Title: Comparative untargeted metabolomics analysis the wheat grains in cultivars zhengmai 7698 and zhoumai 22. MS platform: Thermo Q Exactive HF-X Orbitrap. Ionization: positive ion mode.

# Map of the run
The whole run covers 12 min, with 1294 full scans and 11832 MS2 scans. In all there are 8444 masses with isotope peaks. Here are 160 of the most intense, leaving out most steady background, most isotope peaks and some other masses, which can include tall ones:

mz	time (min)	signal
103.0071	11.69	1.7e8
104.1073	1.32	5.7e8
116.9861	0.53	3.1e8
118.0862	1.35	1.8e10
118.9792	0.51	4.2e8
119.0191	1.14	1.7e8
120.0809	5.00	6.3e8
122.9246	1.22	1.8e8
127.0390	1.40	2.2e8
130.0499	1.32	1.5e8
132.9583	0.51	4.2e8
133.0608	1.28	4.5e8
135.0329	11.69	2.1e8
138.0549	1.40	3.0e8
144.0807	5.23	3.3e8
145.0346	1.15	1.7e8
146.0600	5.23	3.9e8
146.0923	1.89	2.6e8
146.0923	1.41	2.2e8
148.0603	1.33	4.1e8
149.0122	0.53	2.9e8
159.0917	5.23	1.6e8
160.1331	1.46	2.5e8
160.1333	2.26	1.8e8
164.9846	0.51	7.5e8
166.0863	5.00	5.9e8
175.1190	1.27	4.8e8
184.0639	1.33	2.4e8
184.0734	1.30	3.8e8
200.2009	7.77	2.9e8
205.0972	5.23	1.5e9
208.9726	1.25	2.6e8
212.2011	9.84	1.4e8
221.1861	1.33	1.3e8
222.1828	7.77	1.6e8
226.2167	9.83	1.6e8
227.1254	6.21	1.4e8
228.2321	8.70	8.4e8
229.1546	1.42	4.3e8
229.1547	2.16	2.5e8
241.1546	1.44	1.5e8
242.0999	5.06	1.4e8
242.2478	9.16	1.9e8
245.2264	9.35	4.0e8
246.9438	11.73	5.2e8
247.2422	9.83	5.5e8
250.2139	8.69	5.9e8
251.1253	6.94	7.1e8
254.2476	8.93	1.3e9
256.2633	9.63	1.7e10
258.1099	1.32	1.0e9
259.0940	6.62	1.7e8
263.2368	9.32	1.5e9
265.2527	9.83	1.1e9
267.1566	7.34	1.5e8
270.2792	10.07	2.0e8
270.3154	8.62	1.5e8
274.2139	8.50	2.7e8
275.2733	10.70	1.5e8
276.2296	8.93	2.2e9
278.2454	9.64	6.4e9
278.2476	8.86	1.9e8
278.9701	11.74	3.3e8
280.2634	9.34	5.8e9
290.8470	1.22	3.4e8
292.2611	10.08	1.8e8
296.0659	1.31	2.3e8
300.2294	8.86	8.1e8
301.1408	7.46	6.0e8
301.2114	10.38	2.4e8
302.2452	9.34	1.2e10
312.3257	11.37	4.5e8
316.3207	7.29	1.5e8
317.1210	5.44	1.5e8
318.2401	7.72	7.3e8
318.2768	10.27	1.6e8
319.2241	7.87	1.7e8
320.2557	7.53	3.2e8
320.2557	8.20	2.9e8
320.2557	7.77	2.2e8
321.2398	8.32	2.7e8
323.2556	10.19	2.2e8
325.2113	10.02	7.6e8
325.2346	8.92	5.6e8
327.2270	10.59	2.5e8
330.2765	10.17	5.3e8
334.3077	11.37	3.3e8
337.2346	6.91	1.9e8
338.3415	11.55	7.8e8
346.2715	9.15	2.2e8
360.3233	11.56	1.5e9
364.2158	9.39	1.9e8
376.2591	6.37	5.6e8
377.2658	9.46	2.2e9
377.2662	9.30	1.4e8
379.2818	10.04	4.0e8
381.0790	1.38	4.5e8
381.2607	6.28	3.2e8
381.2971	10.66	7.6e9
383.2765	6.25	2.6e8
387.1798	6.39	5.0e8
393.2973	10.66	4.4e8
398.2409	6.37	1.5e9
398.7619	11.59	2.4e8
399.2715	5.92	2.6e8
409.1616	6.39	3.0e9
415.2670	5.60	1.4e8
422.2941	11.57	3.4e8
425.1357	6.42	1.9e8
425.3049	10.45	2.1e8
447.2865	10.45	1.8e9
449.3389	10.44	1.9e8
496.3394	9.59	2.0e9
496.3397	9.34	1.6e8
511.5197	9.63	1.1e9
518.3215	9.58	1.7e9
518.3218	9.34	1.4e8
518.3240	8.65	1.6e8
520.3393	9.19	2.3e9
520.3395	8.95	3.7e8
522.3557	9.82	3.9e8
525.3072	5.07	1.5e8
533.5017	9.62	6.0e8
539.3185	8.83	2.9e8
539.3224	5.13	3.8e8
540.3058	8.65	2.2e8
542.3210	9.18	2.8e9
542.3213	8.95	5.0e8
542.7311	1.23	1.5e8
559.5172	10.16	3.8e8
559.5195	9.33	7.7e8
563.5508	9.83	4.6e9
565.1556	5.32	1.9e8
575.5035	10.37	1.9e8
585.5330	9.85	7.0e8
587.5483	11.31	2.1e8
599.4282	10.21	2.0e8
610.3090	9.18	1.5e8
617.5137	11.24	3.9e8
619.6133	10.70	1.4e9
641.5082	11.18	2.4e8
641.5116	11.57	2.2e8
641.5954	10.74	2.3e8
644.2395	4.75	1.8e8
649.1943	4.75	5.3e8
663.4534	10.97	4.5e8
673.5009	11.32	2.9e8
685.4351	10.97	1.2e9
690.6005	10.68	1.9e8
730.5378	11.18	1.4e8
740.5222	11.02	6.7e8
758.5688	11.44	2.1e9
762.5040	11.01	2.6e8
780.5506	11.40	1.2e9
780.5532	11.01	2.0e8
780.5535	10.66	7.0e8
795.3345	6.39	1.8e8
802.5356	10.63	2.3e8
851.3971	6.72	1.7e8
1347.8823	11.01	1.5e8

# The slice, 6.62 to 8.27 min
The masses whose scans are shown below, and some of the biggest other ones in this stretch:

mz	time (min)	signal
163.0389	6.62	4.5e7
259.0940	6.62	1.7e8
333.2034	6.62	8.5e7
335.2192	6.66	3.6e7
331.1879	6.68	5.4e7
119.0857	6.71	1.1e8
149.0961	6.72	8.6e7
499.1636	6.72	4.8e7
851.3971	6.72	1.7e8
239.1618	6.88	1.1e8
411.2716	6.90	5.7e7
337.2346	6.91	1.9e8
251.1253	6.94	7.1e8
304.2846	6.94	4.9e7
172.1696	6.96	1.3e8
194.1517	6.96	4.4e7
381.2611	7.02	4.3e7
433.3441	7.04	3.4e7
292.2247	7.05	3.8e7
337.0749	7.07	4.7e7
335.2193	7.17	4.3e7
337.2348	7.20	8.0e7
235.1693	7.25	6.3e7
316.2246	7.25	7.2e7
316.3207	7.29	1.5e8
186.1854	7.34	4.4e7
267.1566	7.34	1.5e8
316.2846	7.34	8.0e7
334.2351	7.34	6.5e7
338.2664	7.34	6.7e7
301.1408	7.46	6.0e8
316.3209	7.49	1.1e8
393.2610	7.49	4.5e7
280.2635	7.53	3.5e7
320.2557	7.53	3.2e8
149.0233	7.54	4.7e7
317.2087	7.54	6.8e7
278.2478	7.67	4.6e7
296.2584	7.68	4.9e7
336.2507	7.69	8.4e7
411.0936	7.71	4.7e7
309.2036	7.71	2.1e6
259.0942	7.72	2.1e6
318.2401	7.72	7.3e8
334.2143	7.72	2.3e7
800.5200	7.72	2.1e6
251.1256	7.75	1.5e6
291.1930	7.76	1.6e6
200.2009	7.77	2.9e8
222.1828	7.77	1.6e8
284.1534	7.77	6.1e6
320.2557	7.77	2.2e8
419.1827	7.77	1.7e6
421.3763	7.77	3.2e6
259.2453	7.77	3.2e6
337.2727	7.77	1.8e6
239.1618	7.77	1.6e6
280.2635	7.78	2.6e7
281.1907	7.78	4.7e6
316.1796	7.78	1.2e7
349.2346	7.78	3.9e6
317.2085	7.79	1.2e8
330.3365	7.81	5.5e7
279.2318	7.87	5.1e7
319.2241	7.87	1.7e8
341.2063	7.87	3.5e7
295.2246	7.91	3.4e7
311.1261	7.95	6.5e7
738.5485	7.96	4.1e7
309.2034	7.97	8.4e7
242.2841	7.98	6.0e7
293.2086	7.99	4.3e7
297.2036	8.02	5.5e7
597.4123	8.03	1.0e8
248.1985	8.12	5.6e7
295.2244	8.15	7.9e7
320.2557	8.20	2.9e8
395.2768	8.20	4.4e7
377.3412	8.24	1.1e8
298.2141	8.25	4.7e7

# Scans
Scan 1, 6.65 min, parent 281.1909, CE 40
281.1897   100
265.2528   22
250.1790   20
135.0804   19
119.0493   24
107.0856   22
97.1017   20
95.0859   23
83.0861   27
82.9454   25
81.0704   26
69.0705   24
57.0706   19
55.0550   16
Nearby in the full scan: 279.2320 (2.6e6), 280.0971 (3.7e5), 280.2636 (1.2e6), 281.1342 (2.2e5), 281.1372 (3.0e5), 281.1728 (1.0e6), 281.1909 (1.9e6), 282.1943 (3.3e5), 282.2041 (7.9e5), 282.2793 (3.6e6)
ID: Fragments with one fitting formula: 107.0856 C8H11+, 97.1017 C7H13+, 95.0859 C7H11+, 83.0861 C6H11+, 81.0704 C6H9+, 69.0705 C5H9+, 57.0706 C4H9+, 55.0550 C4H7+. No confident formula. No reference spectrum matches.

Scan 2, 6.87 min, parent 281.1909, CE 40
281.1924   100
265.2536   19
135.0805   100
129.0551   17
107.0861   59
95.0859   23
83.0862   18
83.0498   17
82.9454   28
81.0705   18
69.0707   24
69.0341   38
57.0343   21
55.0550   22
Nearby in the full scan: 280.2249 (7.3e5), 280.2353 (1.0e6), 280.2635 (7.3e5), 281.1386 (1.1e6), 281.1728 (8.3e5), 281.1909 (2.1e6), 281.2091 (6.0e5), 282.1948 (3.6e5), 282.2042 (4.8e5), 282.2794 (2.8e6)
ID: Fragments with one fitting formula: 107.0861 C8H11+, 95.0859 C7H11+, 83.0862 C6H11+, 83.0498 C5H7O+, 81.0705 C6H9+, 69.0707 C5H9+, 69.0341 C4H5O+, 57.0343 C3H5O+, 55.0550 C4H7+. Tentative formulas, best first: C20H25O+, score 0.41. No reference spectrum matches. The spectrum may be mixed.

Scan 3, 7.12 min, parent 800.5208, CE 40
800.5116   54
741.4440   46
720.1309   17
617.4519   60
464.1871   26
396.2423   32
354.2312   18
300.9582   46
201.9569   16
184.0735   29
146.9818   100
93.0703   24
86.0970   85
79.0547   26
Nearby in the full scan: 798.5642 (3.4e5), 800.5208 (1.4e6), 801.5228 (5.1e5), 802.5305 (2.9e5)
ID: Fragments with one fitting formula: 93.0703 C7H9+, 86.0970 C5H12N+, 79.0547 C6H7+. No confident formula. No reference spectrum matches.

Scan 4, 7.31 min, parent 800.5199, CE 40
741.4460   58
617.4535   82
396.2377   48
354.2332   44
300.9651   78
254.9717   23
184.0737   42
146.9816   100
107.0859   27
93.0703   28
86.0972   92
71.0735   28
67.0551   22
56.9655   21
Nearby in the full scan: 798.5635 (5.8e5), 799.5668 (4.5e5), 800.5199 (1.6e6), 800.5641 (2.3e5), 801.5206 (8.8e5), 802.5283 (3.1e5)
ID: Tentatively the lipid PC 36:6 (C44H76NO8P, [M+Na]+). Another ion of the same compound would help confirm this.
Peak formulas, by exact mass:
- 741.4460 = C41H67NaO8P+ (loss of C3H9N)
- 146.9816 = C2H5NaO4P+
- 107.0859 = C8H11+
- 93.0703 = C7H9+
- 86.0972 = C5H12N+
- 67.0551 = C5H7+

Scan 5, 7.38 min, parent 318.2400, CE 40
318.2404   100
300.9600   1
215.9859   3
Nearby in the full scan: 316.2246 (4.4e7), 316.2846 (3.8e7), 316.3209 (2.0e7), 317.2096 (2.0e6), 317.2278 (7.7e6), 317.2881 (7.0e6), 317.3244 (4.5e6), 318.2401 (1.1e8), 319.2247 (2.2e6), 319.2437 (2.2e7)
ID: Ion formula probably C18H33NNaO2+. Another ion of the same compound would help confirm this.

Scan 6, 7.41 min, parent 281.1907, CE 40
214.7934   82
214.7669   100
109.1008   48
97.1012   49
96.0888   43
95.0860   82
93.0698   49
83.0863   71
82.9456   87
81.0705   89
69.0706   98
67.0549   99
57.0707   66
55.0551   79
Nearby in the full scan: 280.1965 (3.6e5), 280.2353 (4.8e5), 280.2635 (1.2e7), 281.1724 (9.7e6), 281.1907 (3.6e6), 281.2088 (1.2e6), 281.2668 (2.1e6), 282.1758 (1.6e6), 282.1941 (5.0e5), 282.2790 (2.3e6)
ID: Fragments with one fitting formula: 109.1008 C8H13+, 97.1012 C7H13+, 95.0860 C7H11+, 93.0698 C7H9+, 83.0863 C6H11+, 81.0705 C6H9+, 69.0706 C5H9+, 67.0549 C5H7+, 57.0707 C4H9+, 55.0551 C4H7+. No confident formula. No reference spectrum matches. The spectrum may be mixed.

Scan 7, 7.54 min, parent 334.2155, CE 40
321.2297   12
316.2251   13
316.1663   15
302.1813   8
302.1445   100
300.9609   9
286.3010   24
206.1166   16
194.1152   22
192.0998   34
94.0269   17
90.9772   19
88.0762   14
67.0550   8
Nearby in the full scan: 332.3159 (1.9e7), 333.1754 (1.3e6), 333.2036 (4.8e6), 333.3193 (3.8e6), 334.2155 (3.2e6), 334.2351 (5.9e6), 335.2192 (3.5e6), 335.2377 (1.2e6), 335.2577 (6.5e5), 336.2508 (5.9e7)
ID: Comes out with scan 5, and together they fit one molecule, C18H33NO2, as [M+Na]+ there and [M+K]+ here. Going by this scan only: Fragments with one fitting formula: 88.0762 C4H10NO+, 67.0550 C5H7+. No confident formula. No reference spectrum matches. The spectrum may be mixed.

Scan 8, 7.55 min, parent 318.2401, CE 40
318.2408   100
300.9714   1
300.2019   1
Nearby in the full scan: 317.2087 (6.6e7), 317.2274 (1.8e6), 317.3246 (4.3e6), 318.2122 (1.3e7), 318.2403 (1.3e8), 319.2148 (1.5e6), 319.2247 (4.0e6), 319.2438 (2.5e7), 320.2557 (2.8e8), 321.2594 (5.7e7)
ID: Ion formula probably C18H33NNaO2+. Another ion of the same compound would help confirm this.

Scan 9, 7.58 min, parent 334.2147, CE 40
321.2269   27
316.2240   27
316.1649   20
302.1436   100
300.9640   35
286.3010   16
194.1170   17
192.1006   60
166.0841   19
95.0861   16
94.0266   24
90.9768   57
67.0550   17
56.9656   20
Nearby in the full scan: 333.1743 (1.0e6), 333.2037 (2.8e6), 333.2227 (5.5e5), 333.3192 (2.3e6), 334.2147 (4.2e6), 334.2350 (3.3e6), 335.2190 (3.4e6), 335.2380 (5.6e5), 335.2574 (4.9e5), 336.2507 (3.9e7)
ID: This mass peaks at the same time as that of scan 5, and together they fit one molecule, C18H33NO2, as [M+Na]+ there and [M+K]+ here. Without that clue: Fragments with one fitting formula: 95.0861 C7H11+, 67.0550 C5H7+. No confident formula. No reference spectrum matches.

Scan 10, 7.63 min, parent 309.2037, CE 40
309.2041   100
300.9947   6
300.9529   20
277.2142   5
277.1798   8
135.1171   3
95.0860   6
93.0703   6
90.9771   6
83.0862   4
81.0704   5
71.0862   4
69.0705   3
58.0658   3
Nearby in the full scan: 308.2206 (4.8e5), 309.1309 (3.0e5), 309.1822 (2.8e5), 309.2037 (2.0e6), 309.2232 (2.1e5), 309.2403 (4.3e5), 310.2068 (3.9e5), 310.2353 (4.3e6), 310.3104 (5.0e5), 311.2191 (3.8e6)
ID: Ion formula probably C16H30NaO4+. This spectrum alone may not be enough to confirm it.

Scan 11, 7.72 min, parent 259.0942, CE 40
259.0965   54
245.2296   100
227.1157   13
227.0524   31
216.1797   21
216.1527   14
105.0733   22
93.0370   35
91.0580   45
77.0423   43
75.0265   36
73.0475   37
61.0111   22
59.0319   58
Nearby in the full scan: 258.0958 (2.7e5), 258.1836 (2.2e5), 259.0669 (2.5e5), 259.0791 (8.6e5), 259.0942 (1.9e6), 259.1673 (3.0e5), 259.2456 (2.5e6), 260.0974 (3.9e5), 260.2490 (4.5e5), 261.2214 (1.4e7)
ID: No confident formula. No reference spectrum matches. The spectrum may be mixed.

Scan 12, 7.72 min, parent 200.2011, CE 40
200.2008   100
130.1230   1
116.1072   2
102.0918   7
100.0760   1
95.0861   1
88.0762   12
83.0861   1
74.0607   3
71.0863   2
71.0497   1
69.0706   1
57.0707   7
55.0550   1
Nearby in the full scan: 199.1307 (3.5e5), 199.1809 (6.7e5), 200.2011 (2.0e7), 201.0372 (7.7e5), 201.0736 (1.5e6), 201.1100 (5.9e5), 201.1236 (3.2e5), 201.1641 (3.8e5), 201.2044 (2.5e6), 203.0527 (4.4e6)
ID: Likely Dodecanamide, CCCCCCCCCCCC(N)=O or a close isomer (C12H25NO, [M+H]+). Class: Fatty Acyls.
Peak formulas, by exact mass:
- 200.2008 = precursor
- 130.1230 = C7H16NO+ (loss of C5H10)
- 116.1072 = C6H14NO+ (loss of C6H12)
- 102.0918 = C5H12NO+ (loss of C7H14)
- 100.0760 = C5H10NO+ (loss of C7H16)
- 95.0861 = C7H11+
- 88.0762 = C4H10NO+ (loss of C8H16)
- 83.0861 = C6H11+ (loss of C6H15NO)
- 74.0607 = C3H8NO+ (loss of C9H18)
- 71.0863 = C5H11+ (loss of C7H15NO)
- 71.0497 = C4H7O+ (loss of C8H19N)
- 69.0706 = C5H9+ (loss of C7H17NO)
- 57.0707 = C4H9+ (loss of C8H17NO)
- 55.0550 = C4H7+ (loss of C8H19NO)

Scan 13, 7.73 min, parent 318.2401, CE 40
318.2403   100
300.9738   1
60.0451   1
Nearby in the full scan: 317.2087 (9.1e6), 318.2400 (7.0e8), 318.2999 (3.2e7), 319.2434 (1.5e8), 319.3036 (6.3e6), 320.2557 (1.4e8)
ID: Composition C18H33NNaO2+; not identified further. Another ion of the same compound would help confirm this.
Peak formulas, by exact mass:
- 318.2403 = precursor
- 60.0451 = C2H6NO+

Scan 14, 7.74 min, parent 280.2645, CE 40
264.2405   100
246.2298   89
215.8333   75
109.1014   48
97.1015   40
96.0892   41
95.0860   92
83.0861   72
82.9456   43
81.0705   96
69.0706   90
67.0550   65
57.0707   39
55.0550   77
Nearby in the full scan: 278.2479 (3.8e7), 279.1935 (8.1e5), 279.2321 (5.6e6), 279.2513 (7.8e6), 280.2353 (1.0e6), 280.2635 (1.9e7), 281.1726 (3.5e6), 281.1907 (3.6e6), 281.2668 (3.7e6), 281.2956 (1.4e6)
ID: Ion formula probably C18H34NO+.
Peak formulas, by exact mass:
- 109.1014 = C8H13+ (loss of C10H21NO)
- 97.1015 = C7H13+ (loss of C11H21NO)
- 95.0860 = C7H11+ (loss of C11H23NO)
- 83.0861 = C6H11+ (loss of C12H23NO)
- 81.0705 = C6H9+ (loss of C12H25NO)
- 69.0706 = C5H9+
- 67.0550 = C5H7+
- 57.0707 = C4H9+
- 55.0550 = C4H7+

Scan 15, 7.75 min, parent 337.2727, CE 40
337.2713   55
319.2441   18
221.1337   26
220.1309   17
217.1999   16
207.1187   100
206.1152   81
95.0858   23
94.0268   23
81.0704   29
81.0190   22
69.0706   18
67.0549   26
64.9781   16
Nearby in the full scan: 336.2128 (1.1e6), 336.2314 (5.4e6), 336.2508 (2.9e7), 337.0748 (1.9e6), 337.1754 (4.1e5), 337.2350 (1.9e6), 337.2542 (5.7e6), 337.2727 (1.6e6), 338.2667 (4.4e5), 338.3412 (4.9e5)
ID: Composition C21H37O3+; not identified further. A better scan would help confirm this. The spectrum may be mixed.

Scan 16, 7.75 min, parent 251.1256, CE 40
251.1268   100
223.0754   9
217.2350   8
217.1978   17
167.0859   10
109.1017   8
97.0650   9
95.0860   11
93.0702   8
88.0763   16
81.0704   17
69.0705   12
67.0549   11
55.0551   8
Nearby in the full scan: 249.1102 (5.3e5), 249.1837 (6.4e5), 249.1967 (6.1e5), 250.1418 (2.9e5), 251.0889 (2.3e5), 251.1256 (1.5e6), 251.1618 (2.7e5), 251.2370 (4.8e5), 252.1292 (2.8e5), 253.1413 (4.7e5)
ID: Ion formula probably C12H20NaO4+. This spectrum alone may not be enough to confirm it.
Peak formulas, by exact mass:
- 251.1268 = precursor
- 109.1017 = C8H13+ (loss of C4H7NaO4)
- 97.0650 = C6H9O+ (loss of C6H11NaO3)
- 95.0860 = C7H11+ (loss of C5H9NaO4)
- 93.0702 = C7H9+ (loss of C5H11NaO4)
- 81.0704 = C6H9+ (loss of C6H11NaO4)
- 69.0705 = C5H9+ (loss of C7H11NaO4)
- 67.0549 = C5H7+ (loss of C7H13NaO4)
- 55.0551 = C4H7+ (loss of C8H13NaO4)

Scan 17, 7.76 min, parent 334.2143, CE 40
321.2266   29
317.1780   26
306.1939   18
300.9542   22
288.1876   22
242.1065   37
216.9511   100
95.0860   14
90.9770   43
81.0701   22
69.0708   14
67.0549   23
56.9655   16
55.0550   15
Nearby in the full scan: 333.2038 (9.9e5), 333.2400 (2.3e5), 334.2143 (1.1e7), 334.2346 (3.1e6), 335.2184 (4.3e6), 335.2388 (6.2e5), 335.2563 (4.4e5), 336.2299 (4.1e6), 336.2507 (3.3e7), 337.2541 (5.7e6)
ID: This mass peaks at the same time as that of scan 5, and together they fit one molecule, C18H33NO2, as [M+Na]+ there and [M+K]+ here. That would make the ion C18H33KNO2+.

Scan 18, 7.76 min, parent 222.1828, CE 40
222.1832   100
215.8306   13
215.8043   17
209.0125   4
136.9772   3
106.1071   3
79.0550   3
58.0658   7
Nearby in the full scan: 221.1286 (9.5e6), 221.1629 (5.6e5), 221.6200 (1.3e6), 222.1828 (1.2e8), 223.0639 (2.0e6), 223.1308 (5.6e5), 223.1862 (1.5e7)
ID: Comes out with scan 12, and the two masses fit one molecule, C12H25NO, as [M+H]+ there and [M+Na]+ here. That would make the ion C12H25NNaO+.

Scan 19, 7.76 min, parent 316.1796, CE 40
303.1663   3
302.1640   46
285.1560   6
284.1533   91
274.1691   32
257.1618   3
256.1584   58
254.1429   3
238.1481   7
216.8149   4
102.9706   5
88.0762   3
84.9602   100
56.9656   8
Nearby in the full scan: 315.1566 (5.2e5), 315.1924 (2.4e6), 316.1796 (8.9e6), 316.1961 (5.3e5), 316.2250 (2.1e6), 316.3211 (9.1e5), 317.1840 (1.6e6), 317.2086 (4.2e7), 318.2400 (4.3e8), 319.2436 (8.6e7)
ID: Precursor loses CH4O to 284.1533, C2H2O to 274.1691, C2H4O2 to 256.1584. No confident formula. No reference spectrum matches.

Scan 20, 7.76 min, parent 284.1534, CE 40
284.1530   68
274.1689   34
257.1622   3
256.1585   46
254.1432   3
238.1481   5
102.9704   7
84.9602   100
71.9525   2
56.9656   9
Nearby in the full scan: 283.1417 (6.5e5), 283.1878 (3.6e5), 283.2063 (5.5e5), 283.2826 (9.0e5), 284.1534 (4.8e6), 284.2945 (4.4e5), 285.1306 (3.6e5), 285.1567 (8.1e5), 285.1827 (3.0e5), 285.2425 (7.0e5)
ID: Probably not a sample metabolite as such: calcium adduct ion, CaC13H26NO3+.

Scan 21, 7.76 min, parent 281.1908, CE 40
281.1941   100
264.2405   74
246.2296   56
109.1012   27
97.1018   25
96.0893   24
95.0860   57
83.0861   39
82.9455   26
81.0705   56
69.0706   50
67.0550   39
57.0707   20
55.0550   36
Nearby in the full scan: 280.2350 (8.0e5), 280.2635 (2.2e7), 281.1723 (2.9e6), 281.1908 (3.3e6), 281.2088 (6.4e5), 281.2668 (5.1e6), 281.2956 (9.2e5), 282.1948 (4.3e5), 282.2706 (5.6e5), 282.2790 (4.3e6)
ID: Fragments with one fitting formula: 109.1012 C8H13+, 97.1018 C7H13+, 95.0860 C7H11+, 83.0861 C6H11+, 81.0705 C6H9+, 69.0706 C5H9+, 67.0550 C5H7+, 57.0707 C4H9+, 55.0550 C4H7+. No confident formula. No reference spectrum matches. The spectrum may be mixed.

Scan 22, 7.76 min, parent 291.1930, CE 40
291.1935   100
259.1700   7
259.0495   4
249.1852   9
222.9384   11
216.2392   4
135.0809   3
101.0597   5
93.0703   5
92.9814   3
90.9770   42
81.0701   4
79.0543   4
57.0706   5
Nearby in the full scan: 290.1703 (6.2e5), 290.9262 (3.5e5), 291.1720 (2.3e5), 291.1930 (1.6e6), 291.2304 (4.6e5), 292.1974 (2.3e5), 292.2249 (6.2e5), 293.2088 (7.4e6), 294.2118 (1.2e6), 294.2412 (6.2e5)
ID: Ion formula probably C16H28NaO3+.

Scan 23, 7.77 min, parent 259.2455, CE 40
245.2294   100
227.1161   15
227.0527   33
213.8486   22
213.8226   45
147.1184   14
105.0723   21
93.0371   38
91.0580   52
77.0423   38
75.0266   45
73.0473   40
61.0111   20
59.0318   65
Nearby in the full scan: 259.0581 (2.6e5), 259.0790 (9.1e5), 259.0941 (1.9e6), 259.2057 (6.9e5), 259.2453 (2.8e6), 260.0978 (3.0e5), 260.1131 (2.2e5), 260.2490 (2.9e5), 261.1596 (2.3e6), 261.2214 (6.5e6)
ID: No confident formula. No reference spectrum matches. The spectrum may be mixed.

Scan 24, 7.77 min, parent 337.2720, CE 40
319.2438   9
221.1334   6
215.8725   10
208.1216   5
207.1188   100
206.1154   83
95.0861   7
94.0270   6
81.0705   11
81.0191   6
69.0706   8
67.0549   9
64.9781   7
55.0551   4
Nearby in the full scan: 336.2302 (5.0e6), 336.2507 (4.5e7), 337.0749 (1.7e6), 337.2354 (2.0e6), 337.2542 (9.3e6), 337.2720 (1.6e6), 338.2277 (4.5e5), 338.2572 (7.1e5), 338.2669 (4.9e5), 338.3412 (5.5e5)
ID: Ion formula probably C21H37O3+. A better scan would help confirm this. Much of the strong signal is not assigned to this ion. The spectrum may be mixed.

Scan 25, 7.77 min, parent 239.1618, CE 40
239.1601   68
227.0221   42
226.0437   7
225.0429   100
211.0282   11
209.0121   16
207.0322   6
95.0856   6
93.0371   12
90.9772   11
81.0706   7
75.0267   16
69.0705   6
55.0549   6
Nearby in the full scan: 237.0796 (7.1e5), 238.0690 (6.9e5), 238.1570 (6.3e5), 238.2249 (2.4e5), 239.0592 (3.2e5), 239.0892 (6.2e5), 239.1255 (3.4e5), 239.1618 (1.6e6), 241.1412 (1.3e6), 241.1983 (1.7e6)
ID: Reads as siloxane background ion.

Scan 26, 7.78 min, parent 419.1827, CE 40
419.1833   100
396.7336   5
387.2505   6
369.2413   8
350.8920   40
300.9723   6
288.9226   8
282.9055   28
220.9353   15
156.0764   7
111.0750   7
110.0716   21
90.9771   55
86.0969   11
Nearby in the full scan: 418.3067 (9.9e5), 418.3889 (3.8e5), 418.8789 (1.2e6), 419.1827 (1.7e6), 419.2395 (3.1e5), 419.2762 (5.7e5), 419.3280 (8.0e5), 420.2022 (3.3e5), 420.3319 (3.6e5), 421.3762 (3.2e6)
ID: Fragments with one fitting formula: 110.0716 C5H8N3+, 86.0969 C5H12N+. Commonly read as 110.0716 (histidine immonium), 86.0969 (leucine or isoleucine immonium), though other structures fit. No confident formula. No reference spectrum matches. The spectrum may be mixed.

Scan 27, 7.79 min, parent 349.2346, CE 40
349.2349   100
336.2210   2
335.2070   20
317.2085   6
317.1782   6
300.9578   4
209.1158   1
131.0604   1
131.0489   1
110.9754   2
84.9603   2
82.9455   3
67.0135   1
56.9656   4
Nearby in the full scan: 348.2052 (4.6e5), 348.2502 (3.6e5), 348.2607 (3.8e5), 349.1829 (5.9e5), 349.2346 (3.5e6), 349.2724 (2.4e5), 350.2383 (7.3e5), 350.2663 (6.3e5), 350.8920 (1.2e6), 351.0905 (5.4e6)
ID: Precursor loses CH4O to 317.2085. Fragments with one fitting formula: 131.0604 C8H7N2+. No confident formula. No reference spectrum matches.

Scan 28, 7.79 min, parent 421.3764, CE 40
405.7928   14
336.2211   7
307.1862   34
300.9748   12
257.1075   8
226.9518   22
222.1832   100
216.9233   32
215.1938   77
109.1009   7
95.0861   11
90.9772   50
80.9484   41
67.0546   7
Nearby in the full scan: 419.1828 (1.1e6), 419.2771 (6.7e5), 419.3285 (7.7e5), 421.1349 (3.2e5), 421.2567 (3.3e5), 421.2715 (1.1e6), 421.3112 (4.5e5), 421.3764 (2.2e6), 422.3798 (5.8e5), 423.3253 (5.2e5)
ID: Elutes with scan 12, and the two masses fit one molecule, C12H25NO, as [M+H]+ there and [2M+Na]+ here. So this ion is probably C24H50N2NaO2+.

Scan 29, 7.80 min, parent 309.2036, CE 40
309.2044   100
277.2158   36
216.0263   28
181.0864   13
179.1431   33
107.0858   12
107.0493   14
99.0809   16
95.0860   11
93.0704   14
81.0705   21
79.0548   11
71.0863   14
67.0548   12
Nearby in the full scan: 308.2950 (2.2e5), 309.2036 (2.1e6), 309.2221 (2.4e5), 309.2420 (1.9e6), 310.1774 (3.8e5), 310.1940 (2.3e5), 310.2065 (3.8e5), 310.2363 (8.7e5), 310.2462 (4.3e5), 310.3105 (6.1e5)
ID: Fragments with one fitting formula: 107.0858 C8H11+, 107.0493 C7H7O+, 99.0809 C6H11O+, 95.0860 C7H11+, 93.0704 C7H9+, 81.0705 C6H9+, 79.0548 C6H7+, 71.0863 C5H11+, 67.0548 C5H7+. No confident formula. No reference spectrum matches. The spectrum may be mixed.

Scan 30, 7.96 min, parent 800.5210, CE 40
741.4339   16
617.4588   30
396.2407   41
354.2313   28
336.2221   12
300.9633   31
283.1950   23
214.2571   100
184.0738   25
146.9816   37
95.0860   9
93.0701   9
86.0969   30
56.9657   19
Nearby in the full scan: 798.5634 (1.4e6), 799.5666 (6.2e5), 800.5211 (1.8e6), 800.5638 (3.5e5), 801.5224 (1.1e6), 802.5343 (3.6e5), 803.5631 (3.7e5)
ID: Ion formula probably C44H76NNaO8P+. Class: Glycerophospholipids.
Peak formulas, by exact mass:
- 617.4588 = C41H61O4+
- 283.1950 = C19H25NO+•
- 146.9816 = C2H5NaO4P+
- 95.0860 = C7H11+
- 93.0701 = C7H9+
- 86.0969 = C5H12N+

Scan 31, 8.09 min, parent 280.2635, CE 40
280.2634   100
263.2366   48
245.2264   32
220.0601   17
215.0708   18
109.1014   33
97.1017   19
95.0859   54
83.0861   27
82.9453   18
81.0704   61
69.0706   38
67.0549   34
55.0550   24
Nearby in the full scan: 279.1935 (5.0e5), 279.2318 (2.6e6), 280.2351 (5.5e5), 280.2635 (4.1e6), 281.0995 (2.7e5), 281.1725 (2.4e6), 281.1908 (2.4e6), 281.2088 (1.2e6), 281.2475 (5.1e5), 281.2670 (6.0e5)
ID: Composition C18H34NO+; not identified further. Class: Fatty Acyls.
Peak formulas, by exact mass:
- 280.2634 = precursor
- 263.2366 = C18H31O+ (loss of NH3)
- 245.2264 = C18H29+ (loss of H2O + NH3)
- 109.1014 = C8H13+ (loss of C10H21NO)
- 97.1017 = C7H13+ (loss of C11H21NO)
- 95.0859 = C7H11+ (loss of C11H23NO)
- 83.0861 = C6H11+ (loss of C12H23NO)
- 81.0704 = C6H9+ (loss of C12H25NO)
- 69.0706 = C5H9+
- 67.0549 = C5H7+
- 55.0550 = C4H7+

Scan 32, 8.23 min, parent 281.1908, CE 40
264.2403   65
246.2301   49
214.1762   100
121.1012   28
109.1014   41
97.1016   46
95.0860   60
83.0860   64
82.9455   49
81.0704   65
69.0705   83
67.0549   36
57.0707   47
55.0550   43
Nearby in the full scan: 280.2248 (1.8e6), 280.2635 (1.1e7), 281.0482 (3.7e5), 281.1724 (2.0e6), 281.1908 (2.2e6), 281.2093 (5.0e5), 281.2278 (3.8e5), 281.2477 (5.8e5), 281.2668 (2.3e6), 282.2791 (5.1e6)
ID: Fragments with one fitting formula: 121.1012 C9H13+, 109.1014 C8H13+, 97.1016 C7H13+, 95.0860 C7H11+, 83.0860 C6H11+, 81.0704 C6H9+, 69.0705 C5H9+, 67.0549 C5H7+, 57.0707 C4H9+, 55.0550 C4H7+. No confident formula. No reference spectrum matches. The spectrum may be mixed.

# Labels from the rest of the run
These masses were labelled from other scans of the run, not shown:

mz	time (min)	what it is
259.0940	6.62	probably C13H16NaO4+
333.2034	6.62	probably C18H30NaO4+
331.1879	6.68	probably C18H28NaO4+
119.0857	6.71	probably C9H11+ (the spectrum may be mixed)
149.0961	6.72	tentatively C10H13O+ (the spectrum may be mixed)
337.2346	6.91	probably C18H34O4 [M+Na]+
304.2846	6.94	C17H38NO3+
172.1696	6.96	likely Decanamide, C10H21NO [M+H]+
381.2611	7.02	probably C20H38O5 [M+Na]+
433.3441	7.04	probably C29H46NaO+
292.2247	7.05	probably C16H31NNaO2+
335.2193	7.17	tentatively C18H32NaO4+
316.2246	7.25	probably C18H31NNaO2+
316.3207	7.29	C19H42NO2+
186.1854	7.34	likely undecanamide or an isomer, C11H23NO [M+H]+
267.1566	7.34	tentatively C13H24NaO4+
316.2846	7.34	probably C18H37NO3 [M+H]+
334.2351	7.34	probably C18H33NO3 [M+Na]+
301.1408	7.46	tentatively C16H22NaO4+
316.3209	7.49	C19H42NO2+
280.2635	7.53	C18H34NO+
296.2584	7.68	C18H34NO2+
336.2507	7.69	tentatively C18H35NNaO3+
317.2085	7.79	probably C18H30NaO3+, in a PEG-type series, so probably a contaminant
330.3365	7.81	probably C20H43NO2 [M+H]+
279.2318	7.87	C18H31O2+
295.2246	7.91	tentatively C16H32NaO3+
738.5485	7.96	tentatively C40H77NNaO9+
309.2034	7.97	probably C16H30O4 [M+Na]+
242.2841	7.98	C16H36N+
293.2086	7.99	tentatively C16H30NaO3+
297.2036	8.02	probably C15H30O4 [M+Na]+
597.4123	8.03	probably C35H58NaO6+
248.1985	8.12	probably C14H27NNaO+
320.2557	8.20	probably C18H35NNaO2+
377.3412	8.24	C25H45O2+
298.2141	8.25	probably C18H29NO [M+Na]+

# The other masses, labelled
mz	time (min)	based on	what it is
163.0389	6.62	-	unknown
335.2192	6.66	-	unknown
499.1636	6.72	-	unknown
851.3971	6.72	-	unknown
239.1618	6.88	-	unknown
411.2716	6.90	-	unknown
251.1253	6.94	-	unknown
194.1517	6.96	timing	probably [M+Na]+ of the molecule that gives 172.1696 (likely Decanamide)
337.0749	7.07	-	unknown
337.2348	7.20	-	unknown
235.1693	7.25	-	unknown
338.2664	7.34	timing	probably [M+Na]+ of the molecule that gives 316.2846 (C18H37NO3)
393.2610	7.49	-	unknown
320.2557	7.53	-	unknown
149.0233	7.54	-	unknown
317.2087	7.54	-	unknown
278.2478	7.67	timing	probably [M+H-H2O]+ of the molecule that gives 296.2584 (C18H33NO2)
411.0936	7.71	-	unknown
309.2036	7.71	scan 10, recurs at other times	tentatively C16H30NaO4+ (perhaps background, or a peak's tail)
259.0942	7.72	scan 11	unknown
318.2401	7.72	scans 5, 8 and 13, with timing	probably [M+Na]+ of the molecule that gives 296.2584 (C18H33NO2)
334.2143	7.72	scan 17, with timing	probably [M+K]+ of the molecule that gives 296.2584 (C18H33NO2)
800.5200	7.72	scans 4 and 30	tentatively PC 36:6, C44H76NO8P [M+Na]+
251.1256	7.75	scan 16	tentatively C12H20NaO4+
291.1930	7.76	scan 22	tentatively C16H28NaO3+
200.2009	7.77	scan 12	likely Dodecanamide or an isomer, C12H25NO [M+H]+, usually a lab contaminant
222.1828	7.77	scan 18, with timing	probably [M+Na]+ of the molecule that gives 200.2009 (likely Dodecanamide or an isomer), usually a lab contaminant
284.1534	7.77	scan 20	probably a calcium adduct ion
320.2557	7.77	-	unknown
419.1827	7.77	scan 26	unknown
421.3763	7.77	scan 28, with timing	probably [2M+Na]+ of the molecule that gives 200.2009 (likely Dodecanamide or an isomer), usually a lab contaminant
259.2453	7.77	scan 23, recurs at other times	unknown (perhaps background, or a peak's tail)
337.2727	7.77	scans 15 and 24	probably C21H37O3+ (the spectrum may be mixed)
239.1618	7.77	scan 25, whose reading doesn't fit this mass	unknown
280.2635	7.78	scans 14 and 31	tentatively C18H34NO+
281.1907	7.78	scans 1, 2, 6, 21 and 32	unknown
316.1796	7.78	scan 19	unknown
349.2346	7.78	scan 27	unknown
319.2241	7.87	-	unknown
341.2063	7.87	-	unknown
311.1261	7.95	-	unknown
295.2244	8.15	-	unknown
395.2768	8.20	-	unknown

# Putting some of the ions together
- At 6.96 min, 2 masses probably come from one molecule, likely Decanamide (C10H21NO): 172.1696 [M+H]+ and 194.1517 [M+Na]+.
- At 7.34 min, 2 masses probably come from one molecule, C18H37NO3: 316.2846 [M+H]+ and 338.2664 [M+Na]+.
- At 7.68 min, 4 masses probably come from one molecule, C18H33NO2: 296.2584 [M+H]+, 318.2401 [M+Na]+, 334.2143 [M+K]+ and 278.2478 [M+H-H2O]+.
- At 7.77 min, 3 masses probably come from one molecule, likely Dodecanamide or an isomer (C12H25NO), usually a lab contaminant: 200.2009 [M+H]+, 222.1828 [M+Na]+ and 421.3763 [2M+Na]+.